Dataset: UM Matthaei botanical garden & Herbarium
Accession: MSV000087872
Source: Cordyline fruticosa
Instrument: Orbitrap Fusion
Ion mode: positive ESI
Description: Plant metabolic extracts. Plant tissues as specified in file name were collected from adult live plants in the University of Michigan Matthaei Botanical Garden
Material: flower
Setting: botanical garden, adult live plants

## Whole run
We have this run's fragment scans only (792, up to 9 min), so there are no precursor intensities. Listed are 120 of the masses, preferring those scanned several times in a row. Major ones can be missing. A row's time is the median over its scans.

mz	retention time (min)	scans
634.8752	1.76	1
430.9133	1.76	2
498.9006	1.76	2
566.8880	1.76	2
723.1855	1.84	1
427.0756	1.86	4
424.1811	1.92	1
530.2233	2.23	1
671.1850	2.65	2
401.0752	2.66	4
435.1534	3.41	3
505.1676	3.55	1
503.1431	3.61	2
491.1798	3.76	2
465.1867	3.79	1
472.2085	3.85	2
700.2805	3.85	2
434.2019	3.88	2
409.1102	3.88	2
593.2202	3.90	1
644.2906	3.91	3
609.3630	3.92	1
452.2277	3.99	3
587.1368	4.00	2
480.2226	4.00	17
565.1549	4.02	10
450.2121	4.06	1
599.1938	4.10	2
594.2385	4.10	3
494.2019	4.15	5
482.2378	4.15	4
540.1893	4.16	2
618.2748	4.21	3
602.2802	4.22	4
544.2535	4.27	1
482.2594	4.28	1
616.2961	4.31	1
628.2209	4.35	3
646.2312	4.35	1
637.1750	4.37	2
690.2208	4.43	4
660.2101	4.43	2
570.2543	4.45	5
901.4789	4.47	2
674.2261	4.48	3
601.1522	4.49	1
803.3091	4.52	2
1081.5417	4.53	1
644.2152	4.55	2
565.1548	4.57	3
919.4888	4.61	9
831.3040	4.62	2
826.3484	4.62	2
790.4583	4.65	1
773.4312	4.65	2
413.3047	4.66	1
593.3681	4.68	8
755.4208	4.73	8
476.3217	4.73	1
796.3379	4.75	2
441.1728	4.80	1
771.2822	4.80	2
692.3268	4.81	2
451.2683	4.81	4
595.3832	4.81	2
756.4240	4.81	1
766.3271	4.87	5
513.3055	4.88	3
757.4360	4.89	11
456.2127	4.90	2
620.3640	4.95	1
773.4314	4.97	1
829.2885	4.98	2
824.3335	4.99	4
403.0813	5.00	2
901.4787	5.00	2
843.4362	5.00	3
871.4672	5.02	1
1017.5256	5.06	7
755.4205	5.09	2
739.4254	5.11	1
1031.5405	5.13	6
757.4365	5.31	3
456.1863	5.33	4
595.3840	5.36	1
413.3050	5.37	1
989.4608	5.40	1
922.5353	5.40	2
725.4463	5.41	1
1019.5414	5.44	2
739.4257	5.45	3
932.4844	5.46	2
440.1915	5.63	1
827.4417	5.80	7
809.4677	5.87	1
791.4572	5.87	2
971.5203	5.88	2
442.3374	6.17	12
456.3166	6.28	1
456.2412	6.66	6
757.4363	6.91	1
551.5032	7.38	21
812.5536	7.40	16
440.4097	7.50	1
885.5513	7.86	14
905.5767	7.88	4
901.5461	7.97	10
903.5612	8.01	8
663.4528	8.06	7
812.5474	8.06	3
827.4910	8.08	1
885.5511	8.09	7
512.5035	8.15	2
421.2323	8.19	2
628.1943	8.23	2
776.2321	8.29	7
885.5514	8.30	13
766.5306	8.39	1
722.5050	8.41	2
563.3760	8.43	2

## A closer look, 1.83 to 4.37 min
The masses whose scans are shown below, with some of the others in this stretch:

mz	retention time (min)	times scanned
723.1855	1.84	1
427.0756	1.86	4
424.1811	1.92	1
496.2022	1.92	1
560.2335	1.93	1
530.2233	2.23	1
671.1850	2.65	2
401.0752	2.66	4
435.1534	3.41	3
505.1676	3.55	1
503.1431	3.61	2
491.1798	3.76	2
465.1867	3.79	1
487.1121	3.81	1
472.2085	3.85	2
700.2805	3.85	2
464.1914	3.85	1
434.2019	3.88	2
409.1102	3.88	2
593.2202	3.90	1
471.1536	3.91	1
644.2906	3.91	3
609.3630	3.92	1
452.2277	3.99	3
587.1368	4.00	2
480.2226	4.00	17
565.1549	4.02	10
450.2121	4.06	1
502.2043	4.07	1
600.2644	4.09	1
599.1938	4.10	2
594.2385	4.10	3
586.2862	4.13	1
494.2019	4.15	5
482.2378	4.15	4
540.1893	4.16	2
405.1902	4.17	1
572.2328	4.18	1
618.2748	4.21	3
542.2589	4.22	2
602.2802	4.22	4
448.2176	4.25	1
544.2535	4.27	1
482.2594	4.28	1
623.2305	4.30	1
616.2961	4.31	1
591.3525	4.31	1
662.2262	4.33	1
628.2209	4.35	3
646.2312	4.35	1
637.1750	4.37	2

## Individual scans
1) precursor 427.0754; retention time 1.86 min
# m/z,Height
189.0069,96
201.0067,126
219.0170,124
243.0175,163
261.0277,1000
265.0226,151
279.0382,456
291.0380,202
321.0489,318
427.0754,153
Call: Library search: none. Candidate ion formulas, none certain: C11H23O15S+, score 0.55. The first would be C11H22O15S as [M+H]+. Assuming C11H23O15S+: peaks explained: 321.0489 C8H17O11S+, 291.0380 C7H15O10S+, 279.0382 C6H15O10S+, 265.0226 C5H13O10S+, 261.0277 C6H13O9S+, 243.0175 C6H11O8S+, 219.0170 C4H11O8S+, 201.0067 C4H9O7S+, 189.0069 C3H9O7S+. Mass differences fit C6H10O5 to 265.0226.

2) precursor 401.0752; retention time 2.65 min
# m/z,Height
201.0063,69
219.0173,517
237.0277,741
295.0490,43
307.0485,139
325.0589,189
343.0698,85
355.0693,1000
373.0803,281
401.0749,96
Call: Reads as metal adduct ion. Confidence 0.72.

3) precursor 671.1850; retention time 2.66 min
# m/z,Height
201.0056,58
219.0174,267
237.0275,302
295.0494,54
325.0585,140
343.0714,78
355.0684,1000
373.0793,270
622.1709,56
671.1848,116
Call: Reads as siloxane background ion. Confidence 0.95.

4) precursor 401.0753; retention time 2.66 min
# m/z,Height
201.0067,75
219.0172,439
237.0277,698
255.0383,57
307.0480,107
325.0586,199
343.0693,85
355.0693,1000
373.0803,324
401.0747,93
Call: Reads as metal adduct ion. Confidence 0.72.

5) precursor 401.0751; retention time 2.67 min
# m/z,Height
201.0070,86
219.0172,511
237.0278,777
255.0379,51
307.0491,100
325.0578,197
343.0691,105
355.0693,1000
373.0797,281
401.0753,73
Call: Reads as metal adduct ion. Confidence 0.72.

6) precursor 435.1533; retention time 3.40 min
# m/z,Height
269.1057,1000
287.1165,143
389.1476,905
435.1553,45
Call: Reads as metal adduct ion. Confidence 0.74.

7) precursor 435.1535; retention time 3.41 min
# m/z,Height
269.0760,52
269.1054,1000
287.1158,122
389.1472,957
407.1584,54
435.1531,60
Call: Reads as metal adduct ion. Confidence 0.74.

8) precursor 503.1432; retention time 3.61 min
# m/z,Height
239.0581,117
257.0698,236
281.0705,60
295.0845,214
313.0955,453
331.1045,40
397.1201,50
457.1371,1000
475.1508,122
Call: C25H24N2NaO8+; most likely C25H24N2O8 as [M+Na]+. No structure assigned. This ion alone may not settle the call. Confidence 0.74.
Annotated peaks:
m/z 457.1371 C24H22N2NaO6+
m/z 331.1045 C18H16N2NaO3+
m/z 295.0845 C18H12N2NaO+
m/z 257.0698 C17H9N2O+
m/z 239.0581 C15H8N2Na+

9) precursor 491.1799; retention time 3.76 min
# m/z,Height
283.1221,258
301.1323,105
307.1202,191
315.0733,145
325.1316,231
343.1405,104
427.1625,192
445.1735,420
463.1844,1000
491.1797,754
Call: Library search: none. Candidate ion formulas, none certain: C27H27N2O7+, score 0.32. Mass differences fit CO to 463.1844, CH2O2 to 445.1735, CH2O2 + H2O to 427.1625.

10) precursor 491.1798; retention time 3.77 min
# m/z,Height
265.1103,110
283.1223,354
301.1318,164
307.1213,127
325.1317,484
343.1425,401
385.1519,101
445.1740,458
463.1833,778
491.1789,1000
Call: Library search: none. No formula scored well. Mass differences fit CO to 463.1833, CH2O2 to 445.1740.

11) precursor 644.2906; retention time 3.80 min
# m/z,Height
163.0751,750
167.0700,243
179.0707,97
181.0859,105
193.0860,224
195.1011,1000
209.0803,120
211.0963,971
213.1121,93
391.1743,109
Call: C30H46NO14+; most likely C30H42O14 as [M+NH4]+. No structure assigned. Confidence 0.97.
Annotated peaks:
m/z 391.1743 C21H27O7+
m/z 213.1121 C11H17O4+
m/z 211.0963 C11H15O4+
m/z 209.0803 C11H13O4+
m/z 195.1011 C11H15O3+
m/z 193.0860 C11H13O3+
m/z 181.0859 C10H13O3+
m/z 179.0707 C10H11O3+
m/z 167.0700 C9H11O3+
m/z 163.0751 C10H11O2+

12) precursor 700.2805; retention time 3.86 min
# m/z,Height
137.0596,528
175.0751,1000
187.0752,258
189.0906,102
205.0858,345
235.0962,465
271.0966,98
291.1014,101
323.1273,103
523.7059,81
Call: [M+NH4]+, C32H42O16, COc1cc(C2OCC3C(c4ccc(OC5OC(CO)C(O)C(O)C5O)c(OC)c4)OCC23)ccc1OC1OC(CO)C(O)C(O)C1O, Pinoresinol diglucoside [level 2] Regioisomers cannot be ruled out by MS2. Compound class: Lignans, neolignans and related compounds / Lignan glycosides.
Annotated peaks:
m/z 323.1273 C20H19O4+
m/z 291.1014 C19H15O3+
m/z 271.0966 C16H15O4+
m/z 235.0962 C13H15O4+
m/z 205.0858 C12H13O3+
m/z 189.0906 C12H13O2+
m/z 187.0752 C12H11O2+
m/z 175.0751 C11H11O2+
m/z 137.0596 C8H9O2+

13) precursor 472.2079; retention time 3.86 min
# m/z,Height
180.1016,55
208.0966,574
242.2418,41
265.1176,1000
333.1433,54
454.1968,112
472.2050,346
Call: Composition C24H30N3O7+; not identified further. Confidence 0.94.
Annotated peaks:
m/z 472.2050 C24H30N3O7+ (precursor)
m/z 454.1968 C24H28N3O6+
m/z 333.1433 C17H21N2O5+
m/z 265.1176 C13H17N2O4+
m/z 208.0966 C11H14NO3+
m/z 180.1016 C10H14NO2+

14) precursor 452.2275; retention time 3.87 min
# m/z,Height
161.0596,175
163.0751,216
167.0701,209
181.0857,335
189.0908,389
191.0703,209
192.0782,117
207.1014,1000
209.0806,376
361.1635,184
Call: C23H34NO8+; most likely C23H30O8 as [M+NH4]+. No structure assigned. Confidence 0.74.
Annotated peaks:
m/z 361.1635 C20H25O6+
m/z 209.0806 C11H13O4+
m/z 207.1014 C12H15O3+
m/z 192.0782 C11H12O3+•
m/z 191.0703 C11H11O3+
m/z 189.0908 C12H13O2+
m/z 181.0857 C10H13O3+
m/z 167.0701 C9H11O3+
m/z 163.0751 C10H11O2+
m/z 161.0596 C10H9O2+

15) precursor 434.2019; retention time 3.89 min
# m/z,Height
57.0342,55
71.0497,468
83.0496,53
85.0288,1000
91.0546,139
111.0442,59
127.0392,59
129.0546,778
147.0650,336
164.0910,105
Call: C19H32NO10+; most likely C19H28O10 as [M+NH4]+. No structure assigned. Confidence 1.00. Class: Organooxygen compounds.
Candidates for C19H28O10 [M+NH4]+, with the chance of each:
hydrangeifolin I, CC1OC(OCC2OC(OCc3ccccc3)C(O)C(O)C2O)C(O)C(O)C1O 0.15
CC1OC(OC2C(OCc3ccccc3)OC(CO)C(O)C2O)C(O)C(O)C1O 0.12
not listed 0.73
Annotated peaks:
m/z 164.0910 C6H14NO4+
m/z 147.0650 C6H11O4+
m/z 129.0546 C6H9O3+
m/z 127.0392 C6H7O3+
m/z 111.0442 C6H7O2+
m/z 91.0546 C7H7+
m/z 85.0288 C4H5O2+
m/z 83.0496 C5H7O+
m/z 71.0497 C4H7O+
m/z 57.0342 C3H5O+

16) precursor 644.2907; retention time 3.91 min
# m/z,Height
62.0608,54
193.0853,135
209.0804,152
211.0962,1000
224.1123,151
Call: Ion formula probably C30H46NO14+. Confidence 0.80.
Annotated peaks:
m/z 224.1123 C8H18NO6+
m/z 211.0962 C11H15O4+
m/z 209.0804 C11H13O4+
m/z 193.0853 C11H13O3+

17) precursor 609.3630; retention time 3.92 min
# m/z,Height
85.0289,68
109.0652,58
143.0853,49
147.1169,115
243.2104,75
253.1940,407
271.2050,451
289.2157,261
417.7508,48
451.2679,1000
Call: C33H53O10+; most likely C33H52O10 as [M+H]+. No structure assigned. Confidence 0.90. Class: Steroids and steroid derivatives.
Annotated peaks:
m/z 451.2679 C25H39O7+
m/z 289.2157 C19H29O2+
m/z 271.2050 C19H27O+
m/z 253.1940 C19H25+
m/z 243.2104 C18H27+
m/z 147.1169 C11H15+
m/z 143.0853 C11H11+
m/z 109.0652 C7H9O+
m/z 85.0289 C4H5O2+

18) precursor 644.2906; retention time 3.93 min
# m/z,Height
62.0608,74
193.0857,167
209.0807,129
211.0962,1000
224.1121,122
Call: Ion formula probably C30H46NO14+. Confidence 0.80.
Annotated peaks:
m/z 224.1121 C8H18NO6+
m/z 211.0962 C11H15O4+
m/z 209.0807 C11H13O4+
m/z 193.0857 C11H13O3+

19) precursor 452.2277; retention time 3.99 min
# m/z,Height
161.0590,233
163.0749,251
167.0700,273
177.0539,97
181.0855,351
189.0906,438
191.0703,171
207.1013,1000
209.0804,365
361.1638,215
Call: C23H34NO8+; most likely C23H30O8 as [M+NH4]+. No structure assigned. Confidence 0.74.
Annotated peaks:
m/z 361.1638 C20H25O6+
m/z 209.0804 C11H13O4+
m/z 207.1013 C12H15O3+
m/z 191.0703 C11H11O3+
m/z 189.0906 C12H13O2+
m/z 181.0855 C10H13O3+
m/z 177.0539 C10H9O3+
m/z 167.0700 C9H11O3+
m/z 163.0749 C10H11O2+
m/z 161.0590 C10H9O2+

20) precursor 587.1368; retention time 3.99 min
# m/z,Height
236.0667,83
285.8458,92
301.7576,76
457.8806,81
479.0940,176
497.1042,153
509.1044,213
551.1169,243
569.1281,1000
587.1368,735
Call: [M+Na]+ of C26H28O14; best candidate, uncertain: Schaftoside, O=c1cc(-c2ccc(O)cc2)oc2c(C3OCC(O)C(O)C3O)c(O)c(C3OC(CO)C(O)C(O)C3O)c(O)c12. Confidence 0.59. Class: Flavonoids.
Candidates for C26H28O14 [M+Na]+, with the chance of each:
Schaftoside, O=c1cc(-c2ccc(O)cc2)oc2c(C3OCC(O)C(O)C3O)c(O)c(C3OC(CO)C(O)C(O)C3O)c(O)c12 0.59
Isoschaftoside, O=c1cc(-c2ccc(O)cc2)oc2c(C3OC(CO)C(O)C(O)C3O)c(O)c(C3OCC(O)C(O)C3O)c(O)c12 0.11
COc1ccc(-c2cc(=O)c3c(O)c(C4OCC(O)C(O)C4O)c(O)c(C4OCC(O)C(O)C4O)c3o2)cc1O 0.03
not listed 0.27
Annotated peaks:
m/z 587.1368 C26H28NaO14+ (precursor)
m/z 569.1281 C26H26NaO13+
m/z 509.1044 C24H22NaO11+
m/z 497.1042 C23H22NaO11+
m/z 479.0940 C23H20NaO10+

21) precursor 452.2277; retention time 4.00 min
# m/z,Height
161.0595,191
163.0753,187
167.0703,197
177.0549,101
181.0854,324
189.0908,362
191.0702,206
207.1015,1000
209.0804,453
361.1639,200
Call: C23H34NO8+; most likely C23H30O8 as [M+NH4]+. No structure assigned. Confidence 0.74.
Annotated peaks:
m/z 361.1639 C20H25O6+
m/z 209.0804 C11H13O4+
m/z 207.1015 C12H15O3+
m/z 191.0702 C11H11O3+
m/z 189.0908 C12H13O2+
m/z 181.0854 C10H13O3+
m/z 177.0549 C10H9O3+
m/z 167.0703 C9H11O3+
m/z 163.0753 C10H11O2+
m/z 161.0595 C10H9O2+

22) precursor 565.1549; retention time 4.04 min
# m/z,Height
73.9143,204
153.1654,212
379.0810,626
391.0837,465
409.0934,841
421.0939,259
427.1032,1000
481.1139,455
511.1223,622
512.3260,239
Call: Appears at about the same time as scan 20, and the two masses fit one molecule, C26H28O14, as [M+Na]+ there and [M+H]+ here. Without that clue: Likely Isoschaftoside, O=c1cc(-c2ccc(O)cc2)oc2c(C3OC(CO)C(O)C(O)C3O)c(O)c(C3OCC(O)C(O)C3O)c(O)c12 or a close isomer (C26H28O14, [M+H]+).

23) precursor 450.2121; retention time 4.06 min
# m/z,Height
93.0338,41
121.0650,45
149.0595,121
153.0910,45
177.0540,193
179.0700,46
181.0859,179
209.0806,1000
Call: C23H32NO8+; most likely C23H28O8 as [M+NH4]+. No structure assigned. Confidence 0.98.
Annotated peaks:
m/z 209.0806 C11H13O4+
m/z 181.0859 C10H13O3+
m/z 179.0700 C10H11O3+
m/z 177.0540 C10H9O3+
m/z 153.0910 C9H13O2+
m/z 149.0595 C9H9O2+
m/z 121.0650 C8H9O+
m/z 93.0338 C6H5O+

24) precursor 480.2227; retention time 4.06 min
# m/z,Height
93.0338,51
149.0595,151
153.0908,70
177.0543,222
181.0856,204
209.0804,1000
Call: C24H34NO9+; most likely C24H30O9 as [M+NH4]+. No structure assigned. Confidence 0.97.
Annotated peaks:
m/z 209.0804 C11H13O4+
m/z 181.0856 C10H13O3+
m/z 177.0543 C10H9O3+
m/z 153.0908 C9H13O2+
m/z 149.0595 C9H9O2+
m/z 93.0338 C6H5O+

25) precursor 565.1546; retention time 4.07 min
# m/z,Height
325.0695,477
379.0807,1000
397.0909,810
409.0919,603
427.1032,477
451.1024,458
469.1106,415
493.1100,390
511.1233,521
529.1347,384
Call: Comes out with scan 20, and the two masses fit one molecule, C26H28O14, as [M+Na]+ there and [M+H]+ here. So this ion is probably C26H29O14+.
Annotated peaks:
m/z 529.1347 C26H25O12+
m/z 511.1233 C26H23O11+
m/z 493.1100 C26H21O10+
m/z 469.1106 C24H21O10+
m/z 451.1024 C24H19O9+
m/z 427.1032 C22H19O9+
m/z 397.0909 C21H17O8+
m/z 325.0695 C18H13O6+

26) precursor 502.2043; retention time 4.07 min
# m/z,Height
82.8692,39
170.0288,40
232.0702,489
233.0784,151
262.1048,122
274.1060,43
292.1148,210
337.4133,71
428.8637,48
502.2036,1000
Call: C24H33NNaO9+; most likely C24H33NO9 as [M+Na]+. No structure assigned. Confidence 0.76.
Candidates for C24H33NO9 [M+Na]+, with the chance of each:
COc1cc(C(NCCO)C(CO)Oc2c(OC)cc(C=CCO)cc2OC)cc(OC)c1O (in silico) 0.20
not listed 0.80
Annotated peaks:
m/z 502.2036 C24H33NNaO9+ (precursor)
m/z 292.1148 C13H19NNaO5+
m/z 262.1048 C12H17NNaO4+
m/z 233.0784 C11H14NaO4+
m/z 232.0702 C11H13NaO4+•
m/z 170.0288 C3H8NO7+

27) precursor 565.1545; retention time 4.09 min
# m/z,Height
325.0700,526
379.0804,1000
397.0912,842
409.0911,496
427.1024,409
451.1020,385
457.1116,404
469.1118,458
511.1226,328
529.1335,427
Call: Appears at about the same time as scan 20, and together they fit one molecule, C26H28O14, as [M+Na]+ there and [M+H]+ here. So this ion is probably C26H29O14+.
Annotated peaks:
m/z 529.1335 C26H25O12+
m/z 511.1226 C26H23O11+
m/z 469.1118 C24H21O10+
m/z 457.1116 C23H21O10+
m/z 451.1020 C24H19O9+
m/z 427.1024 C22H19O9+
m/z 397.0912 C21H17O8+
m/z 325.0700 C18H13O6+

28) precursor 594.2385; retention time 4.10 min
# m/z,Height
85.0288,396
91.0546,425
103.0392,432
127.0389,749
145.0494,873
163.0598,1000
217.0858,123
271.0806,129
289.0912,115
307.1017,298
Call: C25H40NO15+; most likely C25H36O15 as [M+NH4]+. No structure assigned. Confidence 0.99. Class: Saccharolipids.
Annotated peaks:
m/z 307.1017 C12H19O9+
m/z 289.0912 C12H17O8+
m/z 271.0806 C12H15O7+
m/z 217.0858 C13H13O3+
m/z 163.0598 C6H11O5+
m/z 145.0494 C6H9O4+
m/z 127.0389 C6H7O3+
m/z 103.0392 C4H7O3+
m/z 91.0546 C7H7+
m/z 85.0288 C4H5O2+

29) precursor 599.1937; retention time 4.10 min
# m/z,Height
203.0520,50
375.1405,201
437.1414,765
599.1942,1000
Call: Comes out with scan 28, and together they fit one molecule, C25H36O15, as [M+NH4]+ there and [M+Na]+ here. So this ion is probably C25H36NaO15+.
Candidates for C25H36O15 [M+Na]+, with the chance of each:
CC(CC(=O)O)(CC(=O)OCC1OC(OCc2ccccc2)C(O)C(O)C1O)OC1OC(CO)C(O)C(O)C1O (in silico) 0.15
not listed 0.85
Annotated peaks:
m/z 599.1942 C25H36NaO15+ (precursor)
m/z 437.1414 C19H26NaO10+
m/z 375.1405 C18H24NaO7+
m/z 203.0520 C6H12NaO6+

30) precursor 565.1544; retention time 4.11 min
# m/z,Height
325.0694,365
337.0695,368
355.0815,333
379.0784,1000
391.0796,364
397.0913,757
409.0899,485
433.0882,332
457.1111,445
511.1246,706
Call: Appears at about the same time as scan 20, and the two masses fit one molecule, C26H28O14, as [M+Na]+ there and [M+H]+ here. So this ion is probably C26H29O14+.
Annotated peaks:
m/z 511.1246 C26H23O11+
m/z 457.1111 C23H21O10+
m/z 397.0913 C21H17O8+
m/z 355.0815 C19H15O7+
m/z 337.0695 C19H13O6+
m/z 325.0694 C18H13O6+

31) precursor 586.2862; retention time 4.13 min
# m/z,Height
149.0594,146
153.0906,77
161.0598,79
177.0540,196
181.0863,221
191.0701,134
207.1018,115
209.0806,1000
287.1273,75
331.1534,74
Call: C28H44NO12+; most likely C28H40O12 as [M+NH4]+. No structure assigned. Confidence 0.94.
Annotated peaks:
m/z 331.1534 C19H23O5+
m/z 287.1273 C17H19O4+
m/z 209.0806 C11H13O4+
m/z 207.1018 C12H15O3+
m/z 191.0701 C11H11O3+
m/z 181.0863 C10H13O3+
m/z 177.0540 C10H9O3+
m/z 161.0598 C10H9O2+
m/z 153.0906 C9H13O2+
m/z 149.0594 C9H9O2+

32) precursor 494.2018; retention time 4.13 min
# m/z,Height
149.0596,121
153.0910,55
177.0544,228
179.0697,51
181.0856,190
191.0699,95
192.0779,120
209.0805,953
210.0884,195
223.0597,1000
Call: C24H32NO10+; most likely C24H28O10 as [M+NH4]+. No structure assigned. Confidence 0.99.
Candidates for C24H28O10 [M+NH4]+, with the chance of each:
COc1cc(C(=O)C(COC(C)=O)Oc2c(OC)cc(C)cc2OC)cc(OC)c1OC(C)=O 0.08
COc1cc(C(OC(C)=O)C(C)Oc2c(OC)cc(C=CC(=O)O)cc2OC)cc(OC)c1O (in silico) 0.04
not listed 0.88
Annotated peaks:
m/z 223.0597 C11H11O5+
m/z 210.0884 C11H14O4+•
m/z 209.0805 C11H13O4+
m/z 192.0779 C11H12O3+•
m/z 191.0699 C11H11O3+
m/z 181.0856 C10H13O3+
m/z 179.0697 C10H11O3+
m/z 177.0544 C10H9O3+
m/z 153.0910 C9H13O2+
m/z 149.0596 C9H9O2+

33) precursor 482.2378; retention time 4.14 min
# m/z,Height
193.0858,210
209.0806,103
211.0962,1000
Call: C24H36NO9+; most likely C24H32O9 as [M+NH4]+. No structure assigned. Confidence 0.99.
Annotated peaks:
m/z 211.0962 C11H15O4+
m/z 209.0806 C11H13O4+
m/z 193.0858 C11H13O3+

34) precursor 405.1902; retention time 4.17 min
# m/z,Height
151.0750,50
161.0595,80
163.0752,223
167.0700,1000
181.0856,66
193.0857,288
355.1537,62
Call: Composition C22H29O7+; not identified further. Confidence 1.00.
Annotated peaks:
m/z 355.1537 C21H23O5+
m/z 193.0857 C11H13O3+
m/z 181.0856 C10H13O3+
m/z 167.0700 C9H11O3+
m/z 163.0752 C10H11O2+
m/z 161.0595 C10H9O2+
m/z 151.0750 C9H11O2+

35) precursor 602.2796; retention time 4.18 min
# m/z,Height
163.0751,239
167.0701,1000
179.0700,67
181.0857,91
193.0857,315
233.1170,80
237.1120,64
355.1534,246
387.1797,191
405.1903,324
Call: [M+NH4]+ of C28H40O13; a weak lead is COc1cc(CC(CO)C(COC2OC(CO)C(O)C(O)C2O)Cc2cc(OC)c(O)c(OC)c2)cc(OC)c1O or something close to it. Confidence 0.51. Class: Lignan glycosides.
Candidates for C28H40O13 [M+NH4]+, with the chance of each:
COc1cc(CC(CO)C(COC2OC(CO)C(O)C(O)C2O)Cc2cc(OC)c(O)c(OC)c2)cc(OC)c1O 0.23
COCC(Cc1cc(OC)c(O)c(OC)c1)C(COC1OC(CO)C(O)C(O)C1O)Cc1cc(O)c(O)c(OC)c1 0.04
COc1cc(CC(CO)C(CO)Cc2cc(OC)c(OC3OC(CO)C(O)C(O)C3O)c(OC)c2)cc(OC)c1O 0.03
not listed 0.70
Annotated peaks:
m/z 405.1903 C22H29O7+
m/z 237.1120 C13H17O4+
m/z 233.1170 C14H17O3+
m/z 193.0857 C11H13O3+
m/z 181.0857 C10H13O3+
m/z 179.0700 C10H11O3+
m/z 167.0701 C9H11O3+
m/z 163.0751 C10H11O2+

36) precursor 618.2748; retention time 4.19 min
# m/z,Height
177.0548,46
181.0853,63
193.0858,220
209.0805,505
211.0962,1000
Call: C28H44NO14+; most likely C28H40O14 as [M+NH4]+. No structure assigned. Confidence 1.00. Class: Lignan glycosides.
Candidates for C28H40O14 [M+NH4]+, with the chance of each:
COc1cc(C(OC2OC(CO)C(O)C(O)C2O)C(CO)Oc2c(OC)cc(CCCO)cc2OC)cc(OC)c1O (in silico) 0.06
COc1cc(CCCO)cc(OC)c1OC(CO)C(O)c1cc(OC)c(OC2OC(CO)C(O)C(O)C2O)c(OC)c1 (in silico) 0.04
COc1cc(C(O)C(COC2OC(CO)C(O)C(O)C2O)Oc2c(OC)cc(CCCO)cc2OC)cc(OC)c1O (in silico) 0.03
not listed 0.87
Annotated peaks:
m/z 211.0962 C11H15O4+
m/z 209.0805 C11H13O4+
m/z 193.0858 C11H13O3+
m/z 181.0853 C10H13O3+
m/z 177.0548 C10H9O3+

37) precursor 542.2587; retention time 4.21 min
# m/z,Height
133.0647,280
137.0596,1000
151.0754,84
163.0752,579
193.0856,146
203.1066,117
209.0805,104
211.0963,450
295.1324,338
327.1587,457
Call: [M+NH4]+ of C26H36O11; a weak lead is Secoisolariciresinol monoglucoside, COc1cc(CC(CO)C(COC2OC(CO)C(O)C(O)C2O)Cc2ccc(O)c(OC)c2)ccc1O or something close to it. Confidence 0.51. Class: Lignan glycosides.
Candidates for C26H36O11 [M+NH4]+, with the chance of each:
Secoisolariciresinol monoglucoside, COc1cc(CC(CO)C(COC2OC(CO)C(O)C(O)C2O)Cc2ccc(O)c(OC)c2)ccc1O 0.32
COc1cc(CC(CO)C(CO)Cc2ccc(OC3OC(CO)C(O)C(O)C3O)c(OC)c2)ccc1O 0.04
not listed 0.64
Annotated peaks:
m/z 295.1324 C19H19O3+
m/z 211.0963 C11H15O4+
m/z 209.0805 C11H13O4+
m/z 203.1066 C13H15O2+
m/z 193.0856 C11H13O3+
m/z 163.0752 C10H11O2+
m/z 151.0754 C9H11O2+
m/z 137.0596 C8H9O2+
m/z 133.0647 C9H9O+

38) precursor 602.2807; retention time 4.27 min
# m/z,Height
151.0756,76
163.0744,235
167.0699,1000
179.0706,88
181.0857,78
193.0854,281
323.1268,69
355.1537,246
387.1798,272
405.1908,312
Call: [M+NH4]+ of C28H40O13; a weak lead is COc1cc(CC(CO)C(COC2OC(CO)C(O)C(O)C2O)Cc2cc(OC)c(O)c(OC)c2)cc(OC)c1O or something close to it. Confidence 0.51. Class: Lignan glycosides.
Candidates for C28H40O13 [M+NH4]+, with the chance of each:
COc1cc(CC(CO)C(COC2OC(CO)C(O)C(O)C2O)Cc2cc(OC)c(O)c(OC)c2)cc(OC)c1O 0.23
COCC(Cc1cc(OC)c(O)c(OC)c1)C(COC1OC(CO)C(O)C(O)C1O)Cc1cc(O)c(O)c(OC)c1 0.04
COc1cc(CC(CO)C(CO)Cc2cc(OC)c(OC3OC(CO)C(O)C(O)C3O)c(OC)c2)cc(OC)c1O 0.03
not listed 0.70
Annotated peaks:
m/z 405.1908 C22H29O7+
m/z 323.1268 C20H19O4+
m/z 193.0854 C11H13O3+
m/z 181.0857 C10H13O3+
m/z 179.0706 C10H11O3+
m/z 167.0699 C9H11O3+
m/z 163.0744 C10H11O2+
m/z 151.0756 C9H11O2+

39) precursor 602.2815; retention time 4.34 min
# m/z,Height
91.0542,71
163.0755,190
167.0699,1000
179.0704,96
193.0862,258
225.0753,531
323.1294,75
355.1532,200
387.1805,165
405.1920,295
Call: [M+NH4]+ of C28H40O13; a weak lead is COc1cc(CC(CO)C(COC2OC(CO)C(O)C(O)C2O)Cc2cc(OC)c(O)c(OC)c2)cc(OC)c1O or something close to it. Confidence 0.51. Class: Lignan glycosides.
Candidates for C28H40O13 [M+NH4]+, with the chance of each:
COc1cc(CC(CO)C(COC2OC(CO)C(O)C(O)C2O)Cc2cc(OC)c(O)c(OC)c2)cc(OC)c1O 0.23
COCC(Cc1cc(OC)c(O)c(OC)c1)C(COC1OC(CO)C(O)C(O)C1O)Cc1cc(O)c(O)c(OC)c1 0.04
COc1cc(CC(CO)C(CO)Cc2cc(OC)c(OC3OC(CO)C(O)C(O)C3O)c(OC)c2)cc(OC)c1O 0.03
not listed 0.70
Annotated peaks:
m/z 405.1920 C22H29O7+
m/z 225.0753 C11H13O5+
m/z 193.0862 C11H13O3+
m/z 179.0704 C10H11O3+
m/z 167.0699 C9H11O3+
m/z 163.0755 C10H11O2+
m/z 91.0542 C7H7+

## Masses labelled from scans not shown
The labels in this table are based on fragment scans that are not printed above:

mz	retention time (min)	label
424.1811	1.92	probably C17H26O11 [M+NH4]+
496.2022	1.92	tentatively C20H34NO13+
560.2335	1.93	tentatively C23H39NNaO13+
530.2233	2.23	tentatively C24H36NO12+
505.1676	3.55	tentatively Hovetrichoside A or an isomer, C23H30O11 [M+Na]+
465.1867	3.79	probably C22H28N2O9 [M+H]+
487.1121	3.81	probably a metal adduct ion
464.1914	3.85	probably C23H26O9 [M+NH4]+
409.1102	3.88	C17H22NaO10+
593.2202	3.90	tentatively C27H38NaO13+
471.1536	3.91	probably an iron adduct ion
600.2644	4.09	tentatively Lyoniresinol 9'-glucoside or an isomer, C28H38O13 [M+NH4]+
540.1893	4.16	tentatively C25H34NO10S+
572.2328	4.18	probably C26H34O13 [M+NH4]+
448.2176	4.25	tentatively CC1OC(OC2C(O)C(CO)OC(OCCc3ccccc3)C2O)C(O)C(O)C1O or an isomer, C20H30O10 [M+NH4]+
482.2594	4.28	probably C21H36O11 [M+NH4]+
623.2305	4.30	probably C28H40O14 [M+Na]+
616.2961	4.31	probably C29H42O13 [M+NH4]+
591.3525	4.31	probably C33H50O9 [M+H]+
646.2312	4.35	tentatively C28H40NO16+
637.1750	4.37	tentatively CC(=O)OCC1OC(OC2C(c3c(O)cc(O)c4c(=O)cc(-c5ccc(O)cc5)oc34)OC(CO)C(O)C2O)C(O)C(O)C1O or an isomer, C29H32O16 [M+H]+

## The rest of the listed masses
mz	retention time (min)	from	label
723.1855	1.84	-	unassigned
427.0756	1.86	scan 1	unassigned
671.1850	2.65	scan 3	probably a siloxane background ion
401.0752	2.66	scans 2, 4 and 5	probably a metal adduct ion
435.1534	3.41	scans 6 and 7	probably a metal adduct ion
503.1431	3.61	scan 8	probably C25H24N2O8 [M+Na]+
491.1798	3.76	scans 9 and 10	unassigned
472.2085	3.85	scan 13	C24H30N3O7+
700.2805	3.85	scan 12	putatively Pinoresinol diglucoside or an isomer, C32H42O16 [M+NH4]+
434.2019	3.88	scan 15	probably C19H28O10 [M+NH4]+
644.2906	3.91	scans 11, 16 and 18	probably C30H42O14 [M+NH4]+
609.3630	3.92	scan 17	probably C33H52O10 [M+H]+
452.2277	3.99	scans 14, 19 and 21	probably C23H30O8 [M+NH4]+
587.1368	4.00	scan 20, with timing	tentatively Schaftoside, C26H28O14 [M+Na]+, though it may just be [M+Na]+ of the molecule that gives 565.1549 (likely Isoschaftoside or an isomer)
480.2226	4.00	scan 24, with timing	probably [M+H]+ of the molecule that gives 502.2043 (C24H33NO9)
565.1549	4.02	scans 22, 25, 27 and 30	likely Isoschaftoside or an isomer, C26H28O14 [M+H]+
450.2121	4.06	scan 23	probably C23H28O8 [M+NH4]+
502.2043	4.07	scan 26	probably C24H33NO9 [M+Na]+
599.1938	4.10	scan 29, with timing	probably [M+Na]+ of the molecule that gives 594.2385 (C25H36O15)
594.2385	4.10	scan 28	probably C25H36O15 [M+NH4]+
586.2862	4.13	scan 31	probably C28H40O12 [M+NH4]+
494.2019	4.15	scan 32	probably C24H28O10 [M+NH4]+
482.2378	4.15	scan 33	probably C24H32O9 [M+NH4]+
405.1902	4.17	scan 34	C22H29O7+
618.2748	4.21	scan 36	probably C28H40O14 [M+NH4]+
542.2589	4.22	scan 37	tentatively Secoisolariciresinol monoglucoside or an isomer, C26H36O11 [M+NH4]+
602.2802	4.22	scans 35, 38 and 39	tentatively COc1cc(CC(CO)C(COC2OC(CO)C(O)C(O)C2O)Cc2cc(OC)c(O)c(OC)c2)cc(OC)c1O or an isomer, C28H40O13 [M+NH4]+
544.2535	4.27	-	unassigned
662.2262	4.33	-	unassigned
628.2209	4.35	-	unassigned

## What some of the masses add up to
- At 4.07 min, 2 masses probably come from one molecule, C24H33NO9: 502.2043 [M+Na]+ and 480.2226 [M+H]+.
- At 4.10 min, 2 masses probably come from one molecule, C25H36O15: 594.2385 [M+NH4]+ and 599.1938 [M+Na]+.